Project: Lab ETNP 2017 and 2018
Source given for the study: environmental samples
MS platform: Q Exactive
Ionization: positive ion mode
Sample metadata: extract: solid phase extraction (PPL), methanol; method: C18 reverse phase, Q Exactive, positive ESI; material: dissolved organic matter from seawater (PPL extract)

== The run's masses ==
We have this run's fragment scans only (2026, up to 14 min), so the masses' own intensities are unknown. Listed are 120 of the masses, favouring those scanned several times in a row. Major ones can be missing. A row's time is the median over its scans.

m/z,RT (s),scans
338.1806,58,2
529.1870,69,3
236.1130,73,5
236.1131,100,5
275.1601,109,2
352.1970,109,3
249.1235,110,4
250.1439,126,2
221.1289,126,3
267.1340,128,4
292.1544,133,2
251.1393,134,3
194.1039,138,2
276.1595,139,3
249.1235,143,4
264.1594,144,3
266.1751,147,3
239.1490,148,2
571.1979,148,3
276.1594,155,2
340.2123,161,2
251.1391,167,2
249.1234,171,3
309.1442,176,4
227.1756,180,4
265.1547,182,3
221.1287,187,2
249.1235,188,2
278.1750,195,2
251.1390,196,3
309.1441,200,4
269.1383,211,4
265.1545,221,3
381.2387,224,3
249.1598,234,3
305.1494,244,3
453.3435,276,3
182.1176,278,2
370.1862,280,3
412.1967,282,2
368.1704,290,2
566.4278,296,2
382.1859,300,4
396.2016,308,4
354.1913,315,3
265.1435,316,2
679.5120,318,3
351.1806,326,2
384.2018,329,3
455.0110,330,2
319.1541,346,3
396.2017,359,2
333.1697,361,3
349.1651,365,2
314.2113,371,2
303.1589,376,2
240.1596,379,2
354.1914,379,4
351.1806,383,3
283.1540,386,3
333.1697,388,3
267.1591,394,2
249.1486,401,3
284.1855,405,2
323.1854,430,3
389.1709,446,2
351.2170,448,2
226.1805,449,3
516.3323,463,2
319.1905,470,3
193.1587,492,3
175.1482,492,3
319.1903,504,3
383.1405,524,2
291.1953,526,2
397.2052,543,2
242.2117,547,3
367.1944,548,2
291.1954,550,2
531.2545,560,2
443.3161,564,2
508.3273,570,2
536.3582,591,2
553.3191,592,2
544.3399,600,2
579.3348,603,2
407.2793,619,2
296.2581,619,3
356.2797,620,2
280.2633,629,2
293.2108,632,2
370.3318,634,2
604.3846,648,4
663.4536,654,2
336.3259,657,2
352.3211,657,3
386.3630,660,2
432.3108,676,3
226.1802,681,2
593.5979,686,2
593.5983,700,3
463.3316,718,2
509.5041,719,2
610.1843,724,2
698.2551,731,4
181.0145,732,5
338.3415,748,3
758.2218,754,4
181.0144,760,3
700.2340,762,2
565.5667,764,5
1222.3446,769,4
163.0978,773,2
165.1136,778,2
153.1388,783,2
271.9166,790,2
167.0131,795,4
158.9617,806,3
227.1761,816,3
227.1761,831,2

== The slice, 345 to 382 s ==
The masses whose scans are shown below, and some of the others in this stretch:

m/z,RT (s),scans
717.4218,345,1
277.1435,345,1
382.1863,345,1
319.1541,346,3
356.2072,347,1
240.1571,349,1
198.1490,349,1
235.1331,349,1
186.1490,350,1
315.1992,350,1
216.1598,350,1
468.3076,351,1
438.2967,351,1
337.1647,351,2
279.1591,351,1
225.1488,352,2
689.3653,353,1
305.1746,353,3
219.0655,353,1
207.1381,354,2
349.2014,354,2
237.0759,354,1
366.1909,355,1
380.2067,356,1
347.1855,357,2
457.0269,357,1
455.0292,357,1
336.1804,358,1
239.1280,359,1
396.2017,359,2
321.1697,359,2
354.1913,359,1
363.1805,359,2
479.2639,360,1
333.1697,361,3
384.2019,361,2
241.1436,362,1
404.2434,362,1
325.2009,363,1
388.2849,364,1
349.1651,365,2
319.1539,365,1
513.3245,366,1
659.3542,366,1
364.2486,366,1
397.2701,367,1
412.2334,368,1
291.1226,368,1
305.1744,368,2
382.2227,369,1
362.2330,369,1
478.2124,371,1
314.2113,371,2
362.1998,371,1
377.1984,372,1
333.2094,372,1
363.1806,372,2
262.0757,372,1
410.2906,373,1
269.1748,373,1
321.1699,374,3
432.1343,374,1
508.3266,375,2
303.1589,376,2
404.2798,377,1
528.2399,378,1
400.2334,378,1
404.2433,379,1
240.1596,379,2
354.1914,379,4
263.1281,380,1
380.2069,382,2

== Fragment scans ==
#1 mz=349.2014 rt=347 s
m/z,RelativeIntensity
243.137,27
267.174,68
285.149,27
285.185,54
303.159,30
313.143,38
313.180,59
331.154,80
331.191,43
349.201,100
C20H29O5+; most likely C20H28O5 as [M+H]+. No structure assigned. Estimated probability 0.86.
Fragment ions:
  m/z 349.201 precursor
  m/z 331.191 C20H27O4+ (H2O lost)
  m/z 313.180 C20H25O3+ (2 H2O lost)
  m/z 303.159 C18H23O4+ (C2H6O lost)
  m/z 285.185 C19H25O2+ (CH2O2 + H2O lost)
  m/z 285.149 C18H21O3+
  m/z 267.174 C19H23O+
  m/z 243.137 C16H19O2+

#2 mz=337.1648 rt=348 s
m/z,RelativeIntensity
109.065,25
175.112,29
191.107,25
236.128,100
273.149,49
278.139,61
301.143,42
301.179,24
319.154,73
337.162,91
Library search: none. Formula: undetermined. Precursor loses H2O to 319.154, 2 H2O to 301.143, CH2O2 + H2O to 273.149, C6H10O5 to 175.112. Small ions: 109.065 C7H9O+.

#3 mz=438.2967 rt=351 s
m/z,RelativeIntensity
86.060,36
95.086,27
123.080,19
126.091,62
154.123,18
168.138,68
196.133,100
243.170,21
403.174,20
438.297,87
C23H40N3O5+; most likely C23H39N3O5 as [M+H]+. No structure assigned. Estimated probability 0.77.
Fragment ions:
  m/z 438.297 precursor
  m/z 243.170 C12H23N2O3+
  m/z 196.133 C11H18NO2+
  m/z 168.138 C10H18NO+
  m/z 154.123 C9H16NO+
  m/z 126.091 C7H12NO+
  m/z 123.080 C8H11O+
  m/z 95.086 C7H11+
  m/z 86.060 C4H8NO+

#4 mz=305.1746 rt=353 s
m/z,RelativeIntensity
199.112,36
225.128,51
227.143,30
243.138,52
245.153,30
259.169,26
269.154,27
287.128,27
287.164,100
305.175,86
Composition C18H25O4+; not identified further. Estimated probability 1.00.
Fragment ions:
  m/z 305.175 precursor
  m/z 287.164 C18H23O3+ (H2O lost)
  m/z 269.154 C18H21O2+ (2 H2O lost)
  m/z 259.169 C17H23O2+ (CH2O2 lost)
  m/z 245.153 C16H21O2+ (C2H4O2 lost)
  m/z 243.138 C16H19O2+ (C2H6O2 lost)
  m/z 227.143 C16H19O+ (C2H6O3 lost)
  m/z 225.128 C16H17O+
  m/z 199.112 C14H15O+

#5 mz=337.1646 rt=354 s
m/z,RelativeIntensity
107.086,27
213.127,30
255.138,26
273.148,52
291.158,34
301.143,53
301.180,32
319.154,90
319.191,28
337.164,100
C18H25O6+; most likely C18H24O6 as [M+H]+. No structure assigned. Estimated probability 0.95.
Fragment ions:
  m/z 337.164 precursor
  m/z 319.154 C18H23O5+ (H2O lost)
  m/z 301.143 C18H21O4+ (2 H2O lost)
  m/z 291.158 C17H23O4+ (CH2O2 lost)
  m/z 273.148 C17H21O3+ (CH2O2 + H2O lost)
  m/z 255.138 C17H19O2+
  m/z 213.127 C15H17O+
  m/z 107.086 C8H11+

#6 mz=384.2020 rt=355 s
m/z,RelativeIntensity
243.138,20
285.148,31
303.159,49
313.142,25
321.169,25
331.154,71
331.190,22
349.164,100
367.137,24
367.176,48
C19H30NO7+; most likely C19H26O7 as [M+NH4]+. No structure assigned. Estimated probability 0.94.
Fragment ions:
  m/z 367.176 C19H27O7+ (NH3 lost)
  m/z 349.164 C19H25O6+ (H2O + NH3 lost)
  m/z 331.154 C19H23O5+ (2 H2O + NH3 lost)
  m/z 321.169 C18H25O5+ (CH5NO2 lost)
  m/z 303.159 C18H23O4+
  m/z 285.148 C18H21O3+
  m/z 243.138 C16H19O2+

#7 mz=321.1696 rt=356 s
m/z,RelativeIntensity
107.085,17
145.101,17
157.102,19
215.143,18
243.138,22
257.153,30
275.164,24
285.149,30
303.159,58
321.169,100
Composition C18H25O5+; not identified further. Estimated probability 1.00.
Fragment ions:
  m/z 321.169 precursor
  m/z 303.159 C18H23O4+ (H2O lost)
  m/z 285.149 C18H21O3+ (2 H2O lost)
  m/z 275.164 C17H23O3+ (CH2O2 lost)
  m/z 257.153 C17H21O2+ (CH2O2 + H2O lost)
  m/z 243.138 C16H19O2+ (C2H6O3 lost)
  m/z 215.143 C15H19O+
  m/z 157.102 C12H13+
  m/z 107.085 C8H11+

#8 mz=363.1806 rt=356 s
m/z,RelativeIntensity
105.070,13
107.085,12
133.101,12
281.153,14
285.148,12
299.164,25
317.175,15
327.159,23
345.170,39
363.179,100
Composition C20H27O6+; not identified further. Estimated probability 1.00.
Fragment ions:
  m/z 363.179 precursor
  m/z 345.170 C20H25O5+ (H2O lost)
  m/z 327.159 C20H23O4+ (2 H2O lost)
  m/z 317.175 C19H25O4+ (CH2O2 lost)
  m/z 299.164 C19H23O3+ (CH2O2 + H2O lost)
  m/z 285.148 C18H21O3+ (C2H6O3 lost)
  m/z 281.153 C19H21O2+
  m/z 107.085 C8H11+
  m/z 105.070 C8H9+

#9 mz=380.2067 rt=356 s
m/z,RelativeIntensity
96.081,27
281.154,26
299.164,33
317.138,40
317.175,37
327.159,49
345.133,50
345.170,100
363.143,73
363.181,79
Composition C20H30NO6+; not identified further. Estimated probability 1.00.
Fragment ions:
  m/z 363.181 C20H27O6+ (NH3 lost)
  m/z 345.170 C20H25O5+ (H2O + NH3 lost)
  m/z 327.159 C20H23O4+ (2 H2O + NH3 lost)
  m/z 317.175 C19H25O4+ (CH5NO2 lost)
  m/z 317.138 C18H21O5+
  m/z 299.164 C19H23O3+
  m/z 281.154 C19H21O2+

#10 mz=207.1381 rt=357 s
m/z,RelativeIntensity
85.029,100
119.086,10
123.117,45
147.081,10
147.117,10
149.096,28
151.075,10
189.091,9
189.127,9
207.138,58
Composition C13H19O2+; not identified further. Estimated probability 0.99.
Fragment ions:
  m/z 207.138 precursor
  m/z 189.127 C13H17O+ (H2O lost)
  m/z 151.075 C9H11O2+ (C4H8 lost)
  m/z 149.096 C10H13O+ (C3H6O lost)
  m/z 147.117 C11H15+ (C2H4O2 lost)
  m/z 147.081 C10H11O+ (C3H8O lost)
  m/z 123.117 C9H15+ (C4H4O2 lost)
  m/z 119.086 C9H11+ (C4H8O2 lost)
  m/z 85.029 C4H5O2+

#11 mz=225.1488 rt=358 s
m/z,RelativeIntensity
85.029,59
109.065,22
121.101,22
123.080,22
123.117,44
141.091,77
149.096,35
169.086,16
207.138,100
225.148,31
Composition C13H21O3+; not identified further. Estimated probability 1.00.
Fragment ions:
  m/z 225.148 precursor
  m/z 207.138 C13H19O2+ (H2O lost)
  m/z 169.086 C9H13O3+ (C4H8 lost)
  m/z 149.096 C10H13O+ (C3H8O2 lost)
  m/z 141.091 C8H13O2+ (C5H8O lost)
  m/z 123.117 C9H15+
  m/z 123.080 C8H11O+
  m/z 109.065 C7H9O+
  m/z 85.029 C4H5O2+

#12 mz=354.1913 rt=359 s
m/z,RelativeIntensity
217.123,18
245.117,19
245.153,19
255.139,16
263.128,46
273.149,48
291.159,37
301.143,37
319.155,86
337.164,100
Composition C18H28NO6+; not identified further. Estimated probability 1.00.
Fragment ions:
  m/z 337.164 C18H25O6+ (NH3 lost)
  m/z 319.155 C18H23O5+ (H2O + NH3 lost)
  m/z 301.143 C18H21O4+ (2 H2O + NH3 lost)
  m/z 291.159 C17H23O4+ (CH5NO2 lost)
  m/z 273.149 C17H21O3+
  m/z 263.128 C15H19O4+ (C3H9NO2 lost)
  m/z 255.139 C17H19O2+
  m/z 245.153 C16H21O2+
  m/z 245.117 C15H17O3+
  m/z 217.123 C14H17O2+

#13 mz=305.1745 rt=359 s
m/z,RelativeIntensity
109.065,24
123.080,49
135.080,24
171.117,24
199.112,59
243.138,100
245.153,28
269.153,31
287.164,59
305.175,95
Composition C18H25O4+; not identified further. Estimated probability 1.00.
Fragment ions:
  m/z 305.175 precursor
  m/z 287.164 C18H23O3+ (H2O lost)
  m/z 269.153 C18H21O2+ (2 H2O lost)
  m/z 245.153 C16H21O2+ (C2H4O2 lost)
  m/z 243.138 C16H19O2+ (C2H6O2 lost)
  m/z 199.112 C14H15O+
  m/z 171.117 C13H15+
  m/z 135.080 C9H11O+
  m/z 123.080 C8H11O+
  m/z 109.065 C7H9O+

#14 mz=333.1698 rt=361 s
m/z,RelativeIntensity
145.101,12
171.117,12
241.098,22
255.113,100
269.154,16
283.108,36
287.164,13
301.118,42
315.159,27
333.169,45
Ion formula probably C19H25O5+.

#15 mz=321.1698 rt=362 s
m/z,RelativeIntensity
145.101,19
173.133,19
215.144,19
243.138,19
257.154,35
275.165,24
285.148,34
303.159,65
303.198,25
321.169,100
C18H25O5+; most likely C18H24O5 as [M+H]+. No structure assigned. Estimated probability 0.89.
Fragment ions:
  m/z 321.169 precursor
  m/z 303.159 C18H23O4+ (H2O lost)
  m/z 285.148 C18H21O3+ (2 H2O lost)
  m/z 275.165 C17H23O3+ (CH2O2 lost)
  m/z 257.154 C17H21O2+ (CH2O2 + H2O lost)
  m/z 243.138 C16H19O2+ (C2H6O3 lost)
  m/z 173.133 C13H17+

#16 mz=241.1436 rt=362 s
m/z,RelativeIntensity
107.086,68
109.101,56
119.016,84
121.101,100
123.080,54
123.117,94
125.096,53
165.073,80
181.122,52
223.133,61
C13H21O4+; most likely C13H20O4 as [M+H]+. No structure assigned. Estimated probability 0.93.
Fragment ions:
  m/z 223.133 C13H19O3+ (H2O lost)
  m/z 181.122 C11H17O2+ (C2H4O2 lost)
  m/z 125.096 C8H13O+
  m/z 123.117 C9H15+
  m/z 123.080 C8H11O+
  m/z 109.101 C8H13+
  m/z 107.086 C8H11+

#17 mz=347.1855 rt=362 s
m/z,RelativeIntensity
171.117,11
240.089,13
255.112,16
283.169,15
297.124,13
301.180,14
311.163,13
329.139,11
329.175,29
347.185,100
Composition C20H27O5+; not identified further. Estimated probability 0.99.
Fragment ions:
  m/z 347.185 precursor
  m/z 329.175 C20H25O4+ (H2O lost)
  m/z 311.163 C20H23O3+ (2 H2O lost)
  m/z 301.180 C19H25O3+ (CH2O2 lost)
  m/z 283.169 C19H23O2+ (CH2O2 + H2O lost)
  m/z 171.117 C13H15+

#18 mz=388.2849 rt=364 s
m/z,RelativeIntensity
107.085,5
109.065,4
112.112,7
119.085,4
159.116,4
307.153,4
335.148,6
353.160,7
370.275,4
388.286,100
Composition C24H38NO3+; not identified further. Estimated probability 0.99.
Fragment ions:
  m/z 388.286 precursor
  m/z 370.275 C24H36NO2+ (H2O lost)
  m/z 159.116 C12H15+
  m/z 119.085 C9H11+
  m/z 112.112 C7H14N+
  m/z 109.065 C7H9O+
  m/z 107.085 C8H11+

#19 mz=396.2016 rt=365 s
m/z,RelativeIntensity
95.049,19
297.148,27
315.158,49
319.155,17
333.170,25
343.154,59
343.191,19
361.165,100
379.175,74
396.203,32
Composition C20H30NO7+; not identified further. Estimated probability 1.00.
Fragment ions:
  m/z 396.203 precursor
  m/z 379.175 C20H27O7+ (NH3 lost)
  m/z 361.165 C20H25O6+ (H2O + NH3 lost)
  m/z 343.154 C20H23O5+ (2 H2O + NH3 lost)
  m/z 333.170 C19H25O5+ (CH5NO2 lost)
  m/z 319.155 C18H23O5+ (C2H7NO2 lost)
  m/z 315.158 C19H23O4+
  m/z 297.148 C19H21O3+
  m/z 95.049 C6H7O+

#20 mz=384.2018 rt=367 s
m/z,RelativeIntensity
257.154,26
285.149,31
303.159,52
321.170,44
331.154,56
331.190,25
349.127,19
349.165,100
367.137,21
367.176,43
C19H30NO7+; most likely C19H26O7 as [M+NH4]+. No structure assigned. Estimated probability 0.96.
Fragment ions:
  m/z 367.176 C19H27O7+ (NH3 lost)
  m/z 349.165 C19H25O6+ (H2O + NH3 lost)
  m/z 331.154 C19H23O5+ (2 H2O + NH3 lost)
  m/z 321.170 C18H25O5+ (CH5NO2 lost)
  m/z 303.159 C18H23O4+
  m/z 285.149 C18H21O3+
  m/z 257.154 C17H21O2+

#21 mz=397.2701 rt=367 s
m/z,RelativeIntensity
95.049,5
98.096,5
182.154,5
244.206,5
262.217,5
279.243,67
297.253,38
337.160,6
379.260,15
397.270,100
C21H37N2O5+; most likely C21H36N2O5 as [M+H]+. No structure assigned. Estimated probability 0.84.
Fragment ions:
  m/z 397.270 precursor
  m/z 379.260 C21H35N2O4+ (H2O lost)
  m/z 297.253 C17H33N2O2+
  m/z 279.243 C17H31N2O+
  m/z 262.217 C17H28NO+
  m/z 244.206 C17H26N+
  m/z 182.154 C11H20NO+
  m/z 98.096 C6H12N+
  m/z 95.049 C6H7O+

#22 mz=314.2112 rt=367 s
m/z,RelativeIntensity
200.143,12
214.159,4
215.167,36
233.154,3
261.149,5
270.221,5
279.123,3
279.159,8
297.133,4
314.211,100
Composition C20H28NO2+; not identified further. Estimated probability 0.94.
Fragment ions:
  m/z 314.211 precursor
  m/z 270.221 C19H28N+ (CO2 lost)
  m/z 233.154 C15H21O2+ (C5H7N lost)
  m/z 215.167 C15H21N+•
  m/z 214.159 C15H20N+
  m/z 200.143 C14H18N+

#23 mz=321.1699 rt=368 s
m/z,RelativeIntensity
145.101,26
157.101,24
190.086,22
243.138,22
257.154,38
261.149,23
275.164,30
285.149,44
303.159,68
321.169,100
Composition C18H25O5+; not identified further. Estimated probability 1.00.
Fragment ions:
  m/z 321.169 precursor
  m/z 303.159 C18H23O4+ (H2O lost)
  m/z 285.149 C18H21O3+ (2 H2O lost)
  m/z 275.164 C17H23O3+ (CH2O2 lost)
  m/z 261.149 C16H21O3+ (C2H4O2 lost)
  m/z 257.154 C17H21O2+ (CH2O2 + H2O lost)
  m/z 243.138 C16H19O2+ (C2H6O3 lost)
  m/z 157.101 C12H13+

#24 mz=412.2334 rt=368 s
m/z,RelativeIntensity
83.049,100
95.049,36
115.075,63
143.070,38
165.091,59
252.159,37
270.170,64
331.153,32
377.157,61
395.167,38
Ion formula probably C21H34NO7+. Estimated probability 0.75.
Fragment ions:
  m/z 331.153 C19H23O5+
  m/z 270.170 C14H24NO4+
  m/z 252.159 C14H22NO3+
  m/z 165.091 C10H13O2+
  m/z 143.070 C7H11O3+
  m/z 115.075 C6H11O2+
  m/z 95.049 C6H7O+
  m/z 83.049 C5H7O+

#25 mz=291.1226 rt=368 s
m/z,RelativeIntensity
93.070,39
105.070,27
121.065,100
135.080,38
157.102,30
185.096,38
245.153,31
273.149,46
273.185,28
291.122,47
Composition C16H19O5+; not identified further. Estimated probability 1.00.
Fragment ions:
  m/z 291.122 precursor
  m/z 185.096 C13H13O+
  m/z 157.102 C12H13+
  m/z 135.080 C9H11O+
  m/z 121.065 C8H9O+
  m/z 105.070 C8H9+
  m/z 93.070 C7H9+

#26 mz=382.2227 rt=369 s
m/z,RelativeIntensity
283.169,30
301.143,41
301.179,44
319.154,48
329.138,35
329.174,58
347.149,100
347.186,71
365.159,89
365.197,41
C20H32NO6+; most likely C20H28O6 as [M+NH4]+. No structure assigned. Estimated probability 0.88.
Fragment ions:
  m/z 365.197 C20H29O6+ (NH3 lost)
  m/z 347.186 C20H27O5+ (H2O + NH3 lost)
  m/z 329.174 C20H25O4+ (2 H2O + NH3 lost)
  m/z 319.154 C18H23O5+
  m/z 301.179 C19H25O3+
  m/z 301.143 C18H21O4+
  m/z 283.169 C19H23O2+

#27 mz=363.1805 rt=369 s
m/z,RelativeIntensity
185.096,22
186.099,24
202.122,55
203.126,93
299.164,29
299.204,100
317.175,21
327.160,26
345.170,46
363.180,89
Composition C20H27O6+; not identified further. Estimated probability 0.99.
Fragment ions:
  m/z 363.180 precursor
  m/z 345.170 C20H25O5+ (H2O lost)
  m/z 327.160 C20H23O4+ (2 H2O lost)
  m/z 317.175 C19H25O4+ (CH2O2 lost)
  m/z 299.164 C19H23O3+ (CH2O2 + H2O lost)
  m/z 185.096 C13H13O+

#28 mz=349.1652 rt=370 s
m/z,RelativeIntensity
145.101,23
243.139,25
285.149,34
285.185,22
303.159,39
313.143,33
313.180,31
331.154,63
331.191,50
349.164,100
This mass peaks at the same time as that of scan 6, and the two masses fit one molecule, C19H26O7, as [M+NH4]+ there and [M+H-H2O]+ here. That would make the ion C19H25O6+.
Fragment ions:
  m/z 349.164 precursor
  m/z 331.154 C19H23O5+ (H2O lost)
  m/z 313.143 C19H21O4+ (2 H2O lost)
  m/z 303.159 C18H23O4+ (CH2O2 lost)
  m/z 285.149 C18H21O3+ (CH2O2 + H2O lost)
  m/z 243.139 C16H19O2+

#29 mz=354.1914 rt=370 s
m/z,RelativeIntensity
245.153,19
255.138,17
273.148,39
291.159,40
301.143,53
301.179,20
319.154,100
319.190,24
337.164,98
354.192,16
Composition C18H28NO6+; not identified further. Estimated probability 1.00.
Fragment ions:
  m/z 354.192 precursor
  m/z 337.164 C18H25O6+ (NH3 lost)
  m/z 319.154 C18H23O5+ (H2O + NH3 lost)
  m/z 301.143 C18H21O4+ (2 H2O + NH3 lost)
  m/z 291.159 C17H23O4+ (CH5NO2 lost)
  m/z 273.148 C17H21O3+
  m/z 255.138 C17H19O2+
  m/z 245.153 C16H21O2+

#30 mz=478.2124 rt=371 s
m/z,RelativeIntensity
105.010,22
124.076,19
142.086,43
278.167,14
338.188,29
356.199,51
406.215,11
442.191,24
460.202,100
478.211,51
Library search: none. Tentative formulas, best first: C23H38Cl2NO5+ 0.12. Precursor loses H2O to 460.202, 2 H2O to 442.191. Small ions: 142.086 C7H12NO2+, 124.076 C7H10NO+.

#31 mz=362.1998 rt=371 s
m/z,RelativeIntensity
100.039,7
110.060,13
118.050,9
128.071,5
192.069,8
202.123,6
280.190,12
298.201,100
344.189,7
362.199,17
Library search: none. Tentative formulas, best first: C17H32NO5S+ 0.74. The first would be C17H31NO5S as [M+H]+. Under C17H32NO5S+: peaks explained: 344.189 C17H30NO4S+, 298.201 C16H28NO4+, 280.190 C16H26NO3+, 192.069 C7H14NO3S+, 128.071 C6H10NO2+, 118.050 C4H8NO3+, 110.060 C6H8NO+, 100.039 C4H6NO2+.

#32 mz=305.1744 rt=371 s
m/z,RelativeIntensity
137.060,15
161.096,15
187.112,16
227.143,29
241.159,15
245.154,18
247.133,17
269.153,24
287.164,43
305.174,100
Composition C18H25O4+; not identified further. Estimated probability 1.00.
Fragment ions:
  m/z 305.174 precursor
  m/z 287.164 C18H23O3+ (H2O lost)
  m/z 269.153 C18H21O2+ (2 H2O lost)
  m/z 247.133 C15H19O3+ (C3H6O lost)
  m/z 245.154 C16H21O2+ (C2H4O2 lost)
  m/z 241.159 C17H21O+ (CH2O2 + H2O lost)
  m/z 227.143 C16H19O+ (C2H6O3 lost)
  m/z 187.112 C13H15O+
  m/z 161.096 C11H13O+
  m/z 137.060 C8H9O2+

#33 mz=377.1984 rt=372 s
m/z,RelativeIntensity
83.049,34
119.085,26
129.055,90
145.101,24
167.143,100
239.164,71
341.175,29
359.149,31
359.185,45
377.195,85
Ion formula probably C21H29O6+. Estimated probability 0.80.
Fragment ions:
  m/z 377.195 precursor
  m/z 359.185 C21H27O5+ (H2O lost)
  m/z 341.175 C21H25O4+ (2 H2O lost)
  m/z 239.164 C14H23O3+
  m/z 167.143 C11H19O+
  m/z 129.055 C6H9O3+
  m/z 119.085 C9H11+
  m/z 83.049 C5H7O+

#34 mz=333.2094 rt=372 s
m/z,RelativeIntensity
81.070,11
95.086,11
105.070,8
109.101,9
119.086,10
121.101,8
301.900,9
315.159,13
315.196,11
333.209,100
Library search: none. Formula: undetermined. Small ions: 119.086 C9H11+, 109.101 C8H13+, 105.070 C8H9+, 95.086 C7H11+, 81.070 C6H9+.

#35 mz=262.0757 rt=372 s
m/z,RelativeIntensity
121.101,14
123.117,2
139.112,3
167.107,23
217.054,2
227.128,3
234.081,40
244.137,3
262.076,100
Reads as metal adduct ion. Estimated probability 0.50.

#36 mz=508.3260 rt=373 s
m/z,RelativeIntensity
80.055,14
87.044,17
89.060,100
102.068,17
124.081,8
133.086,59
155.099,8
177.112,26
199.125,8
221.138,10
Composition C28H46NO7+; not identified further. A better scan would help confirm this. Estimated probability 0.94.
Fragment ions:
  m/z 87.044 C4H7O2+

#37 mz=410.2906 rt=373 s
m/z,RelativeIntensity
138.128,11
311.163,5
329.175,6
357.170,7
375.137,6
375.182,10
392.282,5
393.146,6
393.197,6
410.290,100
Ion formula probably C23H40NO5+. The call may need more than this one scan.

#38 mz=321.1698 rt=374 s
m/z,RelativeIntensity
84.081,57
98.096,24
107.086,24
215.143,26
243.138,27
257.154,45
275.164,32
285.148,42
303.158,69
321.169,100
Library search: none. Formula: undetermined. Precursor loses H2O to 303.158, 2 H2O to 285.148, CH2O2 to 275.164, CH2O2 + H2O to 257.154. Small ions: 107.086 C8H11+, 98.096 C6H12N+, 84.081 C5H10N+.

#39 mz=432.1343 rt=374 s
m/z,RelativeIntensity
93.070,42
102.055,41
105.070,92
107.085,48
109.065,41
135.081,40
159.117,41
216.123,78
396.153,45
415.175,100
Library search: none. Formula: undetermined. Small ions: 159.117 C12H15+, 135.081 C9H11O+, 109.065 C7H9O+, 107.085 C8H11+, 105.070 C8H9+, 102.055 C4H8NO2+, 93.070 C7H9+.

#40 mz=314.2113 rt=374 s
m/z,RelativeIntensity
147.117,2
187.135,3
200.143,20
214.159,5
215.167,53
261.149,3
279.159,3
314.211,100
C20H28NO2+; most likely C20H27NO2 as [M+H]+. No structure assigned. Estimated probability 0.72.
Fragment ions:
  m/z 314.211 precursor
  m/z 215.167 C15H21N+•
  m/z 214.159 C15H20N+
  m/z 200.143 C14H18N+
  m/z 147.117 C11H15+

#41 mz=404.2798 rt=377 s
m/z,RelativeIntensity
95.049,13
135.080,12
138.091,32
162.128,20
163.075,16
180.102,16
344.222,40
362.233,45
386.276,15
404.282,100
Ion formula probably C24H38NO4+. Estimated probability 0.77.
Fragment ions:
  m/z 404.282 precursor
  m/z 362.233 C21H32NO4+ (C3H6 lost)
  m/z 344.222 C21H30NO3+ (C3H8O lost)
  m/z 180.102 C10H14NO2+
  m/z 163.075 C10H11O2+
  m/z 162.128 C11H16N+
  m/z 138.091 C8H12NO+
  m/z 135.080 C9H11O+
  m/z 95.049 C6H7O+

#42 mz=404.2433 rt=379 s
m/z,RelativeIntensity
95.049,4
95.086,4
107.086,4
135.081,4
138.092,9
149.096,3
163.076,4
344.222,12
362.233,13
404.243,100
C23H34NO5+; most likely C23H33NO5 as [M+H]+. No structure assigned. Estimated probability 0.84.
Fragment ions:
  m/z 404.243 precursor
  m/z 362.233 C21H32NO4+ (C2H2O lost)
  m/z 344.222 C21H30NO3+ (C2H4O2 lost)
  m/z 163.076 C10H11O2+
  m/z 149.096 C10H13O+
  m/z 138.092 C8H12NO+
  m/z 135.081 C9H11O+
  m/z 107.086 C8H11+
  m/z 95.086 C7H11+
  m/z 95.049 C6H7O+

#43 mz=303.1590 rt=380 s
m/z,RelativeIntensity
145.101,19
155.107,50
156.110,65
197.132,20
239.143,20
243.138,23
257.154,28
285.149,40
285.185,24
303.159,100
Composition C18H23O4+; not identified further. Estimated probability 0.99.
Fragment ions:
  m/z 303.159 precursor
  m/z 285.149 C18H21O3+ (H2O lost)
  m/z 257.154 C17H21O2+ (CH2O2 lost)
  m/z 243.138 C16H19O2+ (C2H4O2 lost)
  m/z 239.143 C17H19O+ (CH2O2 + H2O lost)
  m/z 197.132 C15H17+
  m/z 155.107 C9H15O2+

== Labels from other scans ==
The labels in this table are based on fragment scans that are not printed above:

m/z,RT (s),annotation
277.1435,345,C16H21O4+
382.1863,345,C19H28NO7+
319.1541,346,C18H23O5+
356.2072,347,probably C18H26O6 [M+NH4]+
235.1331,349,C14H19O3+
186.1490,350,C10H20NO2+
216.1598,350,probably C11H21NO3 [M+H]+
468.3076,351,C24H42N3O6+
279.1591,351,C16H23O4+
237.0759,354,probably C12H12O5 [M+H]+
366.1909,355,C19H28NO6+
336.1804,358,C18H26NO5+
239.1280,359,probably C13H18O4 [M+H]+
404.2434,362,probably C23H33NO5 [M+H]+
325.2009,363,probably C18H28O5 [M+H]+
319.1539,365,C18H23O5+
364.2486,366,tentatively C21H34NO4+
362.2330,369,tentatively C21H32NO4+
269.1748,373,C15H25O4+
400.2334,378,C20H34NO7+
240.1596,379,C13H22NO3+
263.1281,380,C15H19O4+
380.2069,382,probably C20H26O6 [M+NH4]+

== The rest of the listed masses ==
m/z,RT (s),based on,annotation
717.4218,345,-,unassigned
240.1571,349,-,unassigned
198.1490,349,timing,probably [M+H-H2O]+ of the molecule that gives 216.1598 (C11H21NO3)
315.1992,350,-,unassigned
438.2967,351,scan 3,probably C23H39N3O5 [M+H]+
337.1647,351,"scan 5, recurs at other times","probably C18H24O6 [M+H]+ (perhaps background, or a peak's tail)"
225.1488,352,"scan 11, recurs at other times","C13H21O3+ (perhaps background, or a peak's tail)"
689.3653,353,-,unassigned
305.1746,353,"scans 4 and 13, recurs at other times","C18H25O4+ (perhaps background, or a peak's tail)"
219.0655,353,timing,probably [M+H-H2O]+ of the molecule that gives 237.0759 (C12H12O5)
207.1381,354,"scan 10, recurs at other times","C13H19O2+ (perhaps background, or a peak's tail)"
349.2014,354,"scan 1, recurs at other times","probably C20H28O5 [M+H]+ (perhaps background, or a peak's tail)"
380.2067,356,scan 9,C20H30NO6+
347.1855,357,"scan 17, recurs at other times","C20H27O5+ (perhaps background, or a peak's tail)"
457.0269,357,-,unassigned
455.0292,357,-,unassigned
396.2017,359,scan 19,C20H30NO7+
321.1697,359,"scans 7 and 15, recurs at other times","probably C18H24O5 [M+H]+ (perhaps background, or a peak's tail)"
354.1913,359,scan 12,C18H28NO6+
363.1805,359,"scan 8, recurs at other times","C20H27O6+ (perhaps background, or a peak's tail)"
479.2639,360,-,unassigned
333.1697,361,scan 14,tentatively C19H25O5+
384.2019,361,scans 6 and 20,probably C19H26O7 [M+NH4]+
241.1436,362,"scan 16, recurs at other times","probably C13H20O4 [M+H]+ (perhaps background, or a peak's tail)"
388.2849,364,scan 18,C24H38NO3+
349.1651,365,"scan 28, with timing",probably [M+H-H2O]+ of the molecule that gives 384.2019 (C19H26O7)
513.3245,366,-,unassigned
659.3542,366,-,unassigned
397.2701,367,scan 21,probably C21H36N2O5 [M+H]+
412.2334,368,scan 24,tentatively C21H34NO7+
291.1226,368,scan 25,C16H19O5+
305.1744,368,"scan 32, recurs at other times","C18H25O4+ (perhaps background, or a peak's tail)"
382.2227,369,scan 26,probably C20H28O6 [M+NH4]+
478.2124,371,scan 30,unassigned
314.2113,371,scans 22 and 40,probably C20H27NO2 [M+H]+
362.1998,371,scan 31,unassigned
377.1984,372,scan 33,tentatively C21H29O6+
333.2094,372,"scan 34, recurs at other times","unassigned (perhaps background, or a peak's tail)"
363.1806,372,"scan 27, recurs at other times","C20H27O6+ (perhaps background, or a peak's tail)"
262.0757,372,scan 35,probably a metal adduct ion
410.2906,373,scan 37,tentatively C23H40NO5+
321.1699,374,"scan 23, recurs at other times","C18H25O5+ (perhaps background, or a peak's tail)"
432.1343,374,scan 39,unassigned
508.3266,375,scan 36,probably C28H46NO7+
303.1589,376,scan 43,C18H23O4+
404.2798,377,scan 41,tentatively C24H38NO4+
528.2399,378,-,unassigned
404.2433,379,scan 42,probably C23H33NO5 [M+H]+
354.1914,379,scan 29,C18H28NO6+

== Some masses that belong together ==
- At 350 s, 2 masses probably come from one molecule, C11H21NO3: 216.1598 [M+H]+ and 198.1490 [M+H-H2O]+.
- At 354 s, 2 masses probably come from one molecule, C12H12O5: 237.0759 [M+H]+ and 219.0655 [M+H-H2O]+.
- At 361 s, 2 masses probably come from one molecule, C19H26O7: 384.2019 [M+NH4]+ and 349.1651 [M+H-H2O]+.